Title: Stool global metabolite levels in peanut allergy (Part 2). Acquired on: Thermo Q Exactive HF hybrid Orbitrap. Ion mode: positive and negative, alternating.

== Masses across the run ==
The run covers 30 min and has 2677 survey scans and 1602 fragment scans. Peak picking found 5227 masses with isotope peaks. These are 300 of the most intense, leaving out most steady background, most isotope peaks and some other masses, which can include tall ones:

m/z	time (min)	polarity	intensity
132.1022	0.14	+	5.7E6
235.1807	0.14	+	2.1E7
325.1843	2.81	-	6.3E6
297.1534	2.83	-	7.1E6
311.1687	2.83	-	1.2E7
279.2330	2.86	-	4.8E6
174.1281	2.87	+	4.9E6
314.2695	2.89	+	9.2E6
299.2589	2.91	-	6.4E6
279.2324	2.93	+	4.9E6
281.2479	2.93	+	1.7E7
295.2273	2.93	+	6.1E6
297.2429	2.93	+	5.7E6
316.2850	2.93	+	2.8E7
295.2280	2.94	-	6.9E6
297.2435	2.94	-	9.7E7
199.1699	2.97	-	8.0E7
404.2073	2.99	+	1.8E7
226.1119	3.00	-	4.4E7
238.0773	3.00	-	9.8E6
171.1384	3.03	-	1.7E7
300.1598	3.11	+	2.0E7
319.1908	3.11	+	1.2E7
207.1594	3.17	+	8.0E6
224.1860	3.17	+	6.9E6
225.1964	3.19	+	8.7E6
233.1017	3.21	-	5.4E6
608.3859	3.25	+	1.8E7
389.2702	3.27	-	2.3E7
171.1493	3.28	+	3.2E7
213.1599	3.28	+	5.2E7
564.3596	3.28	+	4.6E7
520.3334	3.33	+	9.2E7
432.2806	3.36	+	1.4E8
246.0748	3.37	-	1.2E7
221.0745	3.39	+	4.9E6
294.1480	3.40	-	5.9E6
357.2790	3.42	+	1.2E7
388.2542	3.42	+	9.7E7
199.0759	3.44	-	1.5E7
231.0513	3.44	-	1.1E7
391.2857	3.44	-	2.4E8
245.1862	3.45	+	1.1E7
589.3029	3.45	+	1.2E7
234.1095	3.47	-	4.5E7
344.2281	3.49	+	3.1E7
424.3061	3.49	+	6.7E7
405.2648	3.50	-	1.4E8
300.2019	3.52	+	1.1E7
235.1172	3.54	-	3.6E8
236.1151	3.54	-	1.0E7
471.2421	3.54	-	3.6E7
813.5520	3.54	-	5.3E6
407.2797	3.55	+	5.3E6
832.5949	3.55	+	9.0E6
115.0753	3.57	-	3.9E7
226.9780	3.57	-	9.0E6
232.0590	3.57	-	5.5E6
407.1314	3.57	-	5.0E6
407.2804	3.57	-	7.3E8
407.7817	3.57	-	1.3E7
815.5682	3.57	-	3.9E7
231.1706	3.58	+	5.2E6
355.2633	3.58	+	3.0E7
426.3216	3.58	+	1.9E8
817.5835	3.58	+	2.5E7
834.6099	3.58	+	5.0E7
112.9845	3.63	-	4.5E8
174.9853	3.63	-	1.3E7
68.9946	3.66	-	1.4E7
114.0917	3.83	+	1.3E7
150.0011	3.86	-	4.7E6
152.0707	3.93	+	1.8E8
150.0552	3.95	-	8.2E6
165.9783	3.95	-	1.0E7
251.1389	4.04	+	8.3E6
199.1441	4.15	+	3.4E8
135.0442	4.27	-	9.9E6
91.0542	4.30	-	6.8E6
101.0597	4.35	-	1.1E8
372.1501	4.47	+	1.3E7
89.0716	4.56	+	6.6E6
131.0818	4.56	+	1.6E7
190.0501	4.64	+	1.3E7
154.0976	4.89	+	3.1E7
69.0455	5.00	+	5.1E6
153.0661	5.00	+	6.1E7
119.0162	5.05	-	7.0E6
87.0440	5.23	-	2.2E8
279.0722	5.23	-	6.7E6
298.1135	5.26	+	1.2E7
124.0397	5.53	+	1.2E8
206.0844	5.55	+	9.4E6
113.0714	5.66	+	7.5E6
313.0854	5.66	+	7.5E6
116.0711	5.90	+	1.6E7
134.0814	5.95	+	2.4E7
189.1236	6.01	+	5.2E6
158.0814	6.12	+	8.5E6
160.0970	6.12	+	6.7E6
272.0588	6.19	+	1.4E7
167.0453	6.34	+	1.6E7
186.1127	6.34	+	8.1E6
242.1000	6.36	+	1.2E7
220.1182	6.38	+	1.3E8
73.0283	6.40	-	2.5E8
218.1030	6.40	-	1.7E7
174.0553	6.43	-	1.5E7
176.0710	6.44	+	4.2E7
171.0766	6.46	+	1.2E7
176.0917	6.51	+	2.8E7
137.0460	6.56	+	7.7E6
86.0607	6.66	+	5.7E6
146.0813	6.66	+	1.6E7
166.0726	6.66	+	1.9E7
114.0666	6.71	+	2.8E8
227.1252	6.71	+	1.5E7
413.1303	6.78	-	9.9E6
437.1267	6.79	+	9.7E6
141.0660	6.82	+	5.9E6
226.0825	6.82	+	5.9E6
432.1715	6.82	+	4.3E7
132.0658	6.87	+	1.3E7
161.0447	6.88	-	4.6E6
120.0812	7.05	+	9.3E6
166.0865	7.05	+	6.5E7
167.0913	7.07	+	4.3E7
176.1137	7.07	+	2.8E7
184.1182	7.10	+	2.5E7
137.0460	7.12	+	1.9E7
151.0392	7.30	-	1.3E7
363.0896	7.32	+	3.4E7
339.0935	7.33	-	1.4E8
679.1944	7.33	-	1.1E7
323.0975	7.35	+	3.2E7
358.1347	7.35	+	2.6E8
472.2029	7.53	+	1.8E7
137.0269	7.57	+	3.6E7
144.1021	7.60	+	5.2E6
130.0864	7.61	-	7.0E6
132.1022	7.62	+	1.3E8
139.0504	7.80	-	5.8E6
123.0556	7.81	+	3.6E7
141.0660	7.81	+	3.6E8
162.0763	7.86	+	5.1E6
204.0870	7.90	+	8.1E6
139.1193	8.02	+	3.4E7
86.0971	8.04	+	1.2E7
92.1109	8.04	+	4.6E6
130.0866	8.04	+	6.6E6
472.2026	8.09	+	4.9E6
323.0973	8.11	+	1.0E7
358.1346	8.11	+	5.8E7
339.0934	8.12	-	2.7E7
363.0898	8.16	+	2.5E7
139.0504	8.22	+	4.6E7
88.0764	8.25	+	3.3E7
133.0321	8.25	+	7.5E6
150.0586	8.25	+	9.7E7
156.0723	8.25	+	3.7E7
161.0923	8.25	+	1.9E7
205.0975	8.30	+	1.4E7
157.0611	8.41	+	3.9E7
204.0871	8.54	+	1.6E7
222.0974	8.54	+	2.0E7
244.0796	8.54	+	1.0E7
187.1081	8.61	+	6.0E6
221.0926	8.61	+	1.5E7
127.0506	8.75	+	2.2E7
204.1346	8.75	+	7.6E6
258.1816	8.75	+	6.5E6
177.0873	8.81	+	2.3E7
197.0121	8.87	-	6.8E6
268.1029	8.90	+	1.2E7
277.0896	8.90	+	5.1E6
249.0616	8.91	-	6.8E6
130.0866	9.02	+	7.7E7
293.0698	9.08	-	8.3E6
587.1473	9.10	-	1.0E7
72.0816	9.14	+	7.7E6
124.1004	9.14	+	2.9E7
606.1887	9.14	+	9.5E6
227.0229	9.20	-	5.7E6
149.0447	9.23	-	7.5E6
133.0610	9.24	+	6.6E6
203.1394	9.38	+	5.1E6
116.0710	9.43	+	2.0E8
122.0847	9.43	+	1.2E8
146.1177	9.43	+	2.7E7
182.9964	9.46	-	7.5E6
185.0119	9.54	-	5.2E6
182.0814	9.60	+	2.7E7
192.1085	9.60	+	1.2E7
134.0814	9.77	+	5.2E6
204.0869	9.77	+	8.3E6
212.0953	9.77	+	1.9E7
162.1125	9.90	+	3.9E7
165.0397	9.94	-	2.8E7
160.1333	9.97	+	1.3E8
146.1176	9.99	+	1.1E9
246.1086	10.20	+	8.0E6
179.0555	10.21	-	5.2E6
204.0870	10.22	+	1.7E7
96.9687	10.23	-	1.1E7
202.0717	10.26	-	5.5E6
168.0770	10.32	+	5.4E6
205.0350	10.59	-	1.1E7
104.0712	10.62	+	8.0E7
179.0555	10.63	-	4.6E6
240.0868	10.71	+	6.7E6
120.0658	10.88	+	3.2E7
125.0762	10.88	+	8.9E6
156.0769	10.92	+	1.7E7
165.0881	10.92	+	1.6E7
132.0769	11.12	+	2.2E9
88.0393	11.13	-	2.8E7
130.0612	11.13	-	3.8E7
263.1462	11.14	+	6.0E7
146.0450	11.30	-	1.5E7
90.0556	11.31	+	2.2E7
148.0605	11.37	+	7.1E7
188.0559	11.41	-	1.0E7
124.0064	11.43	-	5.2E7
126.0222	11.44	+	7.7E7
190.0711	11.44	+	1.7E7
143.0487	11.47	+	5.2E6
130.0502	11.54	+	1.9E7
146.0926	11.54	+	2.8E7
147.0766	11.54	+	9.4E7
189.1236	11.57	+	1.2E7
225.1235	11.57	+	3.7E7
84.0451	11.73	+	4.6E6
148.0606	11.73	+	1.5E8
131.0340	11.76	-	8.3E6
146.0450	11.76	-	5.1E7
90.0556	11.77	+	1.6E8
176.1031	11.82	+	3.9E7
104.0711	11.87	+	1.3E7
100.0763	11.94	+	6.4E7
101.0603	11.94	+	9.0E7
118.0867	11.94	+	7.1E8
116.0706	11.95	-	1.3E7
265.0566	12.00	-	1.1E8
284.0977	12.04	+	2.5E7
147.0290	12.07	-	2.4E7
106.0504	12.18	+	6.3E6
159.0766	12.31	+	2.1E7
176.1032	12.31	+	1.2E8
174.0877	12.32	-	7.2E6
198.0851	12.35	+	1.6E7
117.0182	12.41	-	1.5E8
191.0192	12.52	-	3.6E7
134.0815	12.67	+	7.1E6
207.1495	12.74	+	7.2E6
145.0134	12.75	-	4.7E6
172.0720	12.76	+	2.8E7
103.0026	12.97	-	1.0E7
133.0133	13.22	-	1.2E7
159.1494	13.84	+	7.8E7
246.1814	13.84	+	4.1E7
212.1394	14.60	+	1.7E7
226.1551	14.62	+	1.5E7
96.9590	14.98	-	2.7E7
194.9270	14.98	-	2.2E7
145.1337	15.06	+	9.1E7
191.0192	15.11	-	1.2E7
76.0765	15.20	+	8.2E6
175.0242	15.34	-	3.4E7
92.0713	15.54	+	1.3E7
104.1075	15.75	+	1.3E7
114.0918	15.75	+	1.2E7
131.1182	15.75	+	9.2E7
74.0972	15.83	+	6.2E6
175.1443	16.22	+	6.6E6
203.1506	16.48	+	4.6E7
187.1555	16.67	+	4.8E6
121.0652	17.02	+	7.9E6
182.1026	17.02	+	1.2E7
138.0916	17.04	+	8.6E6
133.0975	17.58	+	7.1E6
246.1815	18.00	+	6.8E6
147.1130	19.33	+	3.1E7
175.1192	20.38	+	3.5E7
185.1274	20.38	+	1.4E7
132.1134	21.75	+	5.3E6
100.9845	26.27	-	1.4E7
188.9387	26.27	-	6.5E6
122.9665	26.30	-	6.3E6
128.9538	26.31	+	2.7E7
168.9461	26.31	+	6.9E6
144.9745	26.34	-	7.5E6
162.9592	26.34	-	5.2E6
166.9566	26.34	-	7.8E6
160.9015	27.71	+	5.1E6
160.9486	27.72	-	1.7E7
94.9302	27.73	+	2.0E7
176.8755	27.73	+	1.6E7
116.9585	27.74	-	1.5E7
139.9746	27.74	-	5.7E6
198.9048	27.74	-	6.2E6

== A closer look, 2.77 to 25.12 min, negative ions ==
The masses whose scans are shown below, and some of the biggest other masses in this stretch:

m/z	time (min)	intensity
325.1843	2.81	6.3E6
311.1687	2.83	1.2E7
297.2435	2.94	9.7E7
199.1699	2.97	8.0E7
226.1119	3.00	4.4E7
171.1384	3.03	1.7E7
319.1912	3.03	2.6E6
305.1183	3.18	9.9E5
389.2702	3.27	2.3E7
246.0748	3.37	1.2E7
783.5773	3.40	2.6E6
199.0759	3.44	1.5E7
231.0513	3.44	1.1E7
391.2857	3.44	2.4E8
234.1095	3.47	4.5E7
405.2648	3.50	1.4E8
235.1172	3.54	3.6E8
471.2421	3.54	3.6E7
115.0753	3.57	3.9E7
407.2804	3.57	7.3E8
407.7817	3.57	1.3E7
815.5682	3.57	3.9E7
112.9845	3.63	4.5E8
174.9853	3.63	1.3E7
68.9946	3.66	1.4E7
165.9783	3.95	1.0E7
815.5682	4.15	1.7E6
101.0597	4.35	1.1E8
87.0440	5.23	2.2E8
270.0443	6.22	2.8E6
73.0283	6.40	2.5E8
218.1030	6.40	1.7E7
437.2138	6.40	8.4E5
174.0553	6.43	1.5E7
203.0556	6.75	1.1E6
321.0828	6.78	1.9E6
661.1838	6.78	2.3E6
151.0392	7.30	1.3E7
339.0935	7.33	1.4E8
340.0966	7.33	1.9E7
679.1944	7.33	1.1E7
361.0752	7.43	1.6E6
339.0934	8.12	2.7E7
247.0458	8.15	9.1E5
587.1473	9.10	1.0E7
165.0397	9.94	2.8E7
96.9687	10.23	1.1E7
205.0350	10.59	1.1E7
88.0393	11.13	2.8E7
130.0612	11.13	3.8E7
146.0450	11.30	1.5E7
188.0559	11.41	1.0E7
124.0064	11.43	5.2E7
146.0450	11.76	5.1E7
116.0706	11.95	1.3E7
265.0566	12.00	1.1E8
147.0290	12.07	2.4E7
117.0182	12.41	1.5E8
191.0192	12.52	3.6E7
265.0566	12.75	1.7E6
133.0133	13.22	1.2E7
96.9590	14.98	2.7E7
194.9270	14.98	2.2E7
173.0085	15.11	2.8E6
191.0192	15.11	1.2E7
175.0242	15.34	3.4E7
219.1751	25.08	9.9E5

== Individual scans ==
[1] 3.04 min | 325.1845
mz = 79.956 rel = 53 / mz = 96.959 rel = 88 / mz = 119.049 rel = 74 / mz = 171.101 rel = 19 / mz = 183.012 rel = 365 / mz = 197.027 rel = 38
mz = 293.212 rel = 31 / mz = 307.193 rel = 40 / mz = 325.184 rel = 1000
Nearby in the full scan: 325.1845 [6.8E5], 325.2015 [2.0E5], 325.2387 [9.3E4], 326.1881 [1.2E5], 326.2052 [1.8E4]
Ion C18H29O3S-, likely [M-H]- of C18H30O3S; structure open. Confidence 0.92. Likely class: Benzene and substituted derivatives. This scan alone may not settle the call.
Chance of each structure for C18H30O3S [M-H]-: 4-dodecan-3-ylbenzenesulfonic acid, CCCCCCCCCC(CC)c1ccc(S(=O)(=O)O)cc1 (0.12); 2-dodecan-3-ylbenzenesulfonic acid, CCCCCCCCCC(CC)c1ccccc1S(=O)(=O)O (0.05); 4-dodecan-2-ylbenzenesulfonic acid, CCCCCCCCCCC(C)c1ccc(S(=O)(=O)O)cc1 (0.04); other (0.79)
Assigned peaks: 325.184: C18H29O3S- (precursor); 293.212: C18H29O3- (S lost); 197.027: C9H9O3S- (C9H20 lost); 183.012: C8H7O3S- (C10H22 lost)

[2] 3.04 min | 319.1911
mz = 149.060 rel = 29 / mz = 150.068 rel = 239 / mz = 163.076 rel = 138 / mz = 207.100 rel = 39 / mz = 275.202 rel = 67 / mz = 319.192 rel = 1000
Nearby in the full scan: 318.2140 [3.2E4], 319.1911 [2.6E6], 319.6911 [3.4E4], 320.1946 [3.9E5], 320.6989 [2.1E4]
The ion is C19H27O4-. This scan alone may not settle the call.

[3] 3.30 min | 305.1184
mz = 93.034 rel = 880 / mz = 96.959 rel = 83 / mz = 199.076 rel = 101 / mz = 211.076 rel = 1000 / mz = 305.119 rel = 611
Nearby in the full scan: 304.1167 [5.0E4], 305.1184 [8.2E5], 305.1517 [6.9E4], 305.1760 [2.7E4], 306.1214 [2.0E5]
The ion is C20H17O3-. Confidence 0.99.
Assigned peaks: 305.119: C20H17O3- (precursor); 211.076: C14H11O2- (C6H6O lost); 199.076: C13H11O2- (C7H6O lost)

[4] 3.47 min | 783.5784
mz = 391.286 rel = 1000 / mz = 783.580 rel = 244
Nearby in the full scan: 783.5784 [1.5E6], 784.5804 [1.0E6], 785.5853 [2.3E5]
The ion is C48H79O8-. Confidence 0.96. Likely class: Steroids and steroid derivatives. Another ion of the same compound would help confirm this.
Assigned peaks: 783.580: C48H79O8- (precursor); 391.286: C24H39O4-

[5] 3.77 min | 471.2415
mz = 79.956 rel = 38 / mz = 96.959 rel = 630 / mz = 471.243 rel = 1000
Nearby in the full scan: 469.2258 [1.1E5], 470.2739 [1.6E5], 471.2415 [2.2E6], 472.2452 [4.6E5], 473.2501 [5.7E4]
The ion is C24H39O7S-. This scan alone may not settle the call.

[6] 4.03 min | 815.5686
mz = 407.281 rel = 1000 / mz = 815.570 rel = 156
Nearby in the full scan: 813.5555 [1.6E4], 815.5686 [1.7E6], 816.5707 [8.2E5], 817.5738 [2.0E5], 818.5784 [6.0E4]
Ion formula probably C48H79O10-. Another ion of the same compound would help confirm this. Confidence 0.68.
Assigned peaks: 815.570: C48H79O10- (precursor); 407.281: C24H39O5-

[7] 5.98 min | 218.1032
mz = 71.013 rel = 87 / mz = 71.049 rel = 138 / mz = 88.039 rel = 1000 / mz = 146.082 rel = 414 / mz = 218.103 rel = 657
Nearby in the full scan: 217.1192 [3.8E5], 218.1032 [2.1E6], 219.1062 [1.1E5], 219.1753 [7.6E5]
pantothenic acid, CC(C)(CO)C(O)C(=O)NCCC(=O)O; C9H17NO5, [M-H]-. No standard was run.

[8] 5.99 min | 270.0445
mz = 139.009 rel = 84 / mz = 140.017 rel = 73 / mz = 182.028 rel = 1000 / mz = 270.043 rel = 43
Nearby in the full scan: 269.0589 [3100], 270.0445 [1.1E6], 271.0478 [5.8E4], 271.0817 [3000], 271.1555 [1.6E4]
Likely iron adduct ion: FeC10H16NO4-. Confidence 0.51.

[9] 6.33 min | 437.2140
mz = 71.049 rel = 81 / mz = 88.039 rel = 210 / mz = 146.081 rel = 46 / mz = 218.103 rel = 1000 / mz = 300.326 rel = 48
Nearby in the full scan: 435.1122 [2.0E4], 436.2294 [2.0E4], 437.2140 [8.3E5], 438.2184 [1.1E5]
This mass peaks at the same time as that of scan 7, and together they fit one molecule, C9H17NO5, as [M-H]- there and [2M-H]- here. The ion is then C18H33N2O10-.
Assigned peaks: 218.103: C9H16NO5-

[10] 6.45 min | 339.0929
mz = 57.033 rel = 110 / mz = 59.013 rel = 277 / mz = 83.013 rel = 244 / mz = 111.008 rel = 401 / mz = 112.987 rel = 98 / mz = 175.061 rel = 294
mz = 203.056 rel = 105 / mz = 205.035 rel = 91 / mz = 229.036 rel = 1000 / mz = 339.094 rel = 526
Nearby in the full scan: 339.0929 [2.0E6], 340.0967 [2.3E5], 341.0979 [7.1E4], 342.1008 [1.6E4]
Ion C12H19O11-, likely [M-H]- of C12H20O11; structure open. Confidence 0.98. Likely class: Carboxylic acids and derivatives.
Chance of each structure for C12H20O11 [M-H]-: O=C(CC(O)(CC(=O)OCC(O)CO)C(=O)O)OCC(O)CO (0.31); O=C(O)CC(O)(CC(=O)OCC(O)CO)C(=O)OCC(O)CO (0.14); other (0.55)
Assigned peaks: 339.094: C12H19O11- (precursor); 229.036: C9H9O7-; 205.035: C7H9O7- (C5H10O4 lost); 203.056: C8H11O6- (C4H8O5 lost); 175.061: C7H11O5- (C5H8O6 lost)

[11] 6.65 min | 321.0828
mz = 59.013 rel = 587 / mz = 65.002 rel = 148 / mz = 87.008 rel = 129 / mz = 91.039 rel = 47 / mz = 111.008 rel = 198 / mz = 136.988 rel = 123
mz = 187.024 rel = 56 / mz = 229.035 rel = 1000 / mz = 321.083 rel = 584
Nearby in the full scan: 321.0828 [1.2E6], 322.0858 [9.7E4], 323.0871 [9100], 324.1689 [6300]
The ion is C12H17O10-. Another ion of the same compound would help confirm this. Confidence 0.92.
Assigned peaks: 321.083: C12H17O10- (precursor); 229.035: C9H9O7- (C3H8O3 lost); 187.024: C7H7O6- (C5H10O4 lost)

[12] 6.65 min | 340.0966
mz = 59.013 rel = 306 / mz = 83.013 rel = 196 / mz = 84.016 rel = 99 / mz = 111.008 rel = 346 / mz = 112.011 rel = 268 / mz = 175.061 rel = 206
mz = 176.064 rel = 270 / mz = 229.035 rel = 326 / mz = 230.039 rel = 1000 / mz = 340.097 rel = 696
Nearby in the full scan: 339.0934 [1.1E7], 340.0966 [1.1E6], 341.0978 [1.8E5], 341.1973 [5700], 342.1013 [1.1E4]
The ion is C12H19O11-. What was isolated is the M+1 isotope of that ion.

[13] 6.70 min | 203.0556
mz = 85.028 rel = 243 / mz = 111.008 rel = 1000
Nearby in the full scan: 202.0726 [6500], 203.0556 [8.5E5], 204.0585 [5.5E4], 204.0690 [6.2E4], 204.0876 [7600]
Ion formula probably C8H11O6-.

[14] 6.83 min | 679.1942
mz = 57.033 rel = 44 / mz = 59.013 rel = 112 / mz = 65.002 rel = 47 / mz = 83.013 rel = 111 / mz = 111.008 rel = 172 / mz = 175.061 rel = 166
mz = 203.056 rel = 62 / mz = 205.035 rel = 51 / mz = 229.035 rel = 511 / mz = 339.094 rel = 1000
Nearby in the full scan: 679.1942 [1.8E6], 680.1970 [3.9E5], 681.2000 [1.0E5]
This mass peaks at the same time as that of scan 10, and together they fit one molecule, C12H20O11, as [M-H]- there and [2M-H]- here. So this ion is probably C24H39O22-.
Assigned peaks: 339.094: C12H19O11-; 229.035: C9H9O7-; 205.035: C7H9O7-; 203.056: C8H11O6-

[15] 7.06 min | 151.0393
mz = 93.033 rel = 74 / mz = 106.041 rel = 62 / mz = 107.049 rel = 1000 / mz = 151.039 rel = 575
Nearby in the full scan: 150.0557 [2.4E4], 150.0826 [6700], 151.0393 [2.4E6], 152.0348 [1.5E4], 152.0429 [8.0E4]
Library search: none. No formula scored well. Precursor loses CO2 to 107.049. Low-mass fragments fit 106.041 C5H4N3-.

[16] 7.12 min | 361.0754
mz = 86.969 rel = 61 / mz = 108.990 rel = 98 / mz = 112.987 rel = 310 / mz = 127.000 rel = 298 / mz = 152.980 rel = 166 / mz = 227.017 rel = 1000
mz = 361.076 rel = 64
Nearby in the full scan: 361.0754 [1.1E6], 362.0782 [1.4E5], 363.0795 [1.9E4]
This mass peaks at the same time as that of scan 10, and together they fit one molecule, C12H20O11, as [M-H]- there and [M+Na-2H]- here. The ion is then C12H18NaO11-.
Assigned peaks: 361.076: C12H18NaO11- (precursor); 227.017: C7H8NaO7- (C5H10O4 lost)

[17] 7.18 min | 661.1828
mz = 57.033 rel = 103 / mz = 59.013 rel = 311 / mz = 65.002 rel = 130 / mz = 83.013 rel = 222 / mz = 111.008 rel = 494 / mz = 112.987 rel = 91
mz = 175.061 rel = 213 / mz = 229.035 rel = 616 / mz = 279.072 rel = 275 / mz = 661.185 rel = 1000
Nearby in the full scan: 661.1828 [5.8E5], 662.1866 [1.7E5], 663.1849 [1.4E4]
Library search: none. No formula scored well.

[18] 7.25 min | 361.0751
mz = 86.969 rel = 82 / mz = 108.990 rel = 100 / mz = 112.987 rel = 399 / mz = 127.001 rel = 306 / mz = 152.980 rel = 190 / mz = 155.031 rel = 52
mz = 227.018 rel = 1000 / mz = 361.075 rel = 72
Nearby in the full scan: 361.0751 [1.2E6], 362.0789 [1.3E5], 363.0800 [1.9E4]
This mass peaks at the same time as that of scan 10, and together they fit one molecule, C12H20O11, as [M-H]- there and [M+Na-2H]- here. That would make the ion C12H18NaO11-.
Assigned peaks: 361.075: C12H18NaO11- (precursor); 227.018: C7H8NaO7- (C5H10O4 lost)

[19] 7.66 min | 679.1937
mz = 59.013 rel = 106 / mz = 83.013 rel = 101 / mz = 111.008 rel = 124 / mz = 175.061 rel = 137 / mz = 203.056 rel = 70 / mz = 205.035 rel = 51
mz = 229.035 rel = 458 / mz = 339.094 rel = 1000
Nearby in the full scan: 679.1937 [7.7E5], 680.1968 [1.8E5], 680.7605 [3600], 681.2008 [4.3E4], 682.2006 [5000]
This mass peaks at the same time as that of scan 10, and together they fit one molecule, C12H20O11, as [M-H]- there and [2M-H]- here. That would make the ion C24H39O22-.
Assigned peaks: 339.094: C12H19O11-; 229.035: C9H9O7-; 205.035: C7H9O7-; 203.056: C8H11O6-; 175.061: C7H11O5-

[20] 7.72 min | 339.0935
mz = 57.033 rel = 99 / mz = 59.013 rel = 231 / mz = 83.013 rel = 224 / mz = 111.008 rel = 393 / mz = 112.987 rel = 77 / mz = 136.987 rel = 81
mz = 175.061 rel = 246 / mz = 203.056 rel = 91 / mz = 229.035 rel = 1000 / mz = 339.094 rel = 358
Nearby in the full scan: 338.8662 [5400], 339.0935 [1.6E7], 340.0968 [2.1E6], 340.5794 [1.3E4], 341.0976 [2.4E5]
Ion C12H19O11-, likely [M-H]- of C12H20O11; structure open. Confidence 0.98. Likely class: Carboxylic acids and derivatives.
Chance of each structure for C12H20O11 [M-H]-: O=C(CC(O)(CC(=O)OCC(O)CO)C(=O)O)OCC(O)CO (0.31); O=C(O)CC(O)(CC(=O)OCC(O)CO)C(=O)OCC(O)CO (0.14); other (0.55)
Assigned peaks: 339.094: C12H19O11- (precursor); 229.035: C9H9O7-; 203.056: C8H11O6- (C4H8O5 lost); 175.061: C7H11O5- (C5H8O6 lost)

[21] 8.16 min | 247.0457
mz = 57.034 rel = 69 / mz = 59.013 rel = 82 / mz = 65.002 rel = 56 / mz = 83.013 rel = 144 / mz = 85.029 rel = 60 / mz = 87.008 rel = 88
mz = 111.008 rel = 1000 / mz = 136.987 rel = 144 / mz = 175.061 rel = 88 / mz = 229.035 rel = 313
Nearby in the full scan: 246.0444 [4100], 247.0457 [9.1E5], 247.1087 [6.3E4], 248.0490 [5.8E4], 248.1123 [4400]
The ion is C9H11O8-. Another ion of the same compound would help confirm this.

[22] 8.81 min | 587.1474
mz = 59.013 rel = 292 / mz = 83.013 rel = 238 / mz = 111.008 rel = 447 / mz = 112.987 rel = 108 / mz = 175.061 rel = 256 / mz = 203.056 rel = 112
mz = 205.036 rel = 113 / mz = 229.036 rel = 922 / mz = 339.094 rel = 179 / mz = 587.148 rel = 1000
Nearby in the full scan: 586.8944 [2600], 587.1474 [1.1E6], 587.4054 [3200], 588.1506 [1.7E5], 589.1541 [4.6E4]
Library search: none. No formula scored well.

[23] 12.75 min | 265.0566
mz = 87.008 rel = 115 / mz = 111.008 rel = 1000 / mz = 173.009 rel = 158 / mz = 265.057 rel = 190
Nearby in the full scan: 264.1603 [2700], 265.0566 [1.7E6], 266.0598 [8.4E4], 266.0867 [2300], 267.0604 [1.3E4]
Ion C9H13O9-, likely [M-H]- of C9H14O9; structure open.

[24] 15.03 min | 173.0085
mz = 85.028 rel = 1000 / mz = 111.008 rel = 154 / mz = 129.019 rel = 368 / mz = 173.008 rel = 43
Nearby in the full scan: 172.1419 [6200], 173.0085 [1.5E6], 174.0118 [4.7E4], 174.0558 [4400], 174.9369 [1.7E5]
Ion formula probably C6H5O6-. Another ion of the same compound would help confirm this.

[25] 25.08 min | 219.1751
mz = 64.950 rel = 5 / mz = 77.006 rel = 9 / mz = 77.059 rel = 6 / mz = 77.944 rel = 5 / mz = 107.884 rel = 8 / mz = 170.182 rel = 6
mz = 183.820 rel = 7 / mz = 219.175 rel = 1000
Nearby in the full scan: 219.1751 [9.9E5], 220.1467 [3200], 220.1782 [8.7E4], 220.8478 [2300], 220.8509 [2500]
Ion formula probably C15H23O-. This scan alone may not settle the call.

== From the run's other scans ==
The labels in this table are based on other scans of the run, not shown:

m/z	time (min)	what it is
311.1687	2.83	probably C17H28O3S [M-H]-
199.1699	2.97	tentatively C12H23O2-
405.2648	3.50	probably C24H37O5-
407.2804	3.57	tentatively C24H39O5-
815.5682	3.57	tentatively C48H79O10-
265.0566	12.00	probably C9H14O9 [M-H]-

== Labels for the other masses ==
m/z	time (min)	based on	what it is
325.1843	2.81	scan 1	probably C18H30O3S [M-H]-
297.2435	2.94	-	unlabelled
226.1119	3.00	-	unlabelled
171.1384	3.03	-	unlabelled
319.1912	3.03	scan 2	probably C19H27O4-
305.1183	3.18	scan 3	C20H17O3-
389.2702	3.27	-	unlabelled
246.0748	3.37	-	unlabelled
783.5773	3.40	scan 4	probably C48H79O8-
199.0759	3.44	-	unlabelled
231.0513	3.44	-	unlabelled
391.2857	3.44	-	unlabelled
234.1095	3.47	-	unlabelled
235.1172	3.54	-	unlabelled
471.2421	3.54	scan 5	probably C24H39O7S-
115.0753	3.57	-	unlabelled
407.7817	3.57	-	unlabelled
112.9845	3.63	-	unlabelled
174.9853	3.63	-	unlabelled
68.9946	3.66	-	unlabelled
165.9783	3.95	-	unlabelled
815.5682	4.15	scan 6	tentatively C48H79O10-
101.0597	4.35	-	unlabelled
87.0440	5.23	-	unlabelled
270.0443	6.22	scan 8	probably an iron adduct ion
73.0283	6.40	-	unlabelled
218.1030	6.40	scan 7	likely pantothenic acid, C9H17NO5 [M-H]-
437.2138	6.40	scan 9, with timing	probably [2M-H]- of the molecule that gives 218.1030 (likely pantothenic acid)
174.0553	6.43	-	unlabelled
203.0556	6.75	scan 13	tentatively C8H11O6-
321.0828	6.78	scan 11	probably C12H17O10-
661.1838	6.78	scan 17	unlabelled
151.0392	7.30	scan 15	unlabelled
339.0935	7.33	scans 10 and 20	probably C12H20O11 [M-H]-
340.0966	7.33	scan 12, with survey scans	probably an isotope peak of 339.0935
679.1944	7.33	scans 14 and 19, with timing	probably [2M-H]- of the molecule that gives 339.0935 (C12H20O11)
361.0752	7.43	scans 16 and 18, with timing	probably [M+Na-2H]- of the molecule that gives 339.0935 (C12H20O11)
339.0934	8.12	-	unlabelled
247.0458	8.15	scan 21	probably C9H11O8-
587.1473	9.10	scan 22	unlabelled
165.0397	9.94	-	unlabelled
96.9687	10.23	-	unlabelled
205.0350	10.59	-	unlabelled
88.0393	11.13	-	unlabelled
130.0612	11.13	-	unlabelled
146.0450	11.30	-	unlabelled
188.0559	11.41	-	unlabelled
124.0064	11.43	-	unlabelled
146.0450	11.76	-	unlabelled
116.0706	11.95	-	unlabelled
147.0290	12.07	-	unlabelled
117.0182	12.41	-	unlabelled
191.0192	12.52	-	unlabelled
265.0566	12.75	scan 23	probably C9H14O9 [M-H]-
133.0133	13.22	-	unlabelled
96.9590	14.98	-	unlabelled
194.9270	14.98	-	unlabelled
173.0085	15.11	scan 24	tentatively C6H5O6-
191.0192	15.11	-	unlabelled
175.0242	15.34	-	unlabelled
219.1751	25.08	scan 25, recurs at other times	tentatively C15H23O- (perhaps background, or a peak's tail)

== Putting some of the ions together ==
- At 6.40 min, 2 masses probably come from one molecule, likely pantothenic acid (C9H17NO5): 218.1030 [M-H]- and 437.2138 [2M-H]-.
- At 7.33 min, 3 masses probably come from one molecule, C12H20O11: 339.0935 [M-H]-, 361.0752 [M+Na-2H]- and 679.1944 [2M-H]-.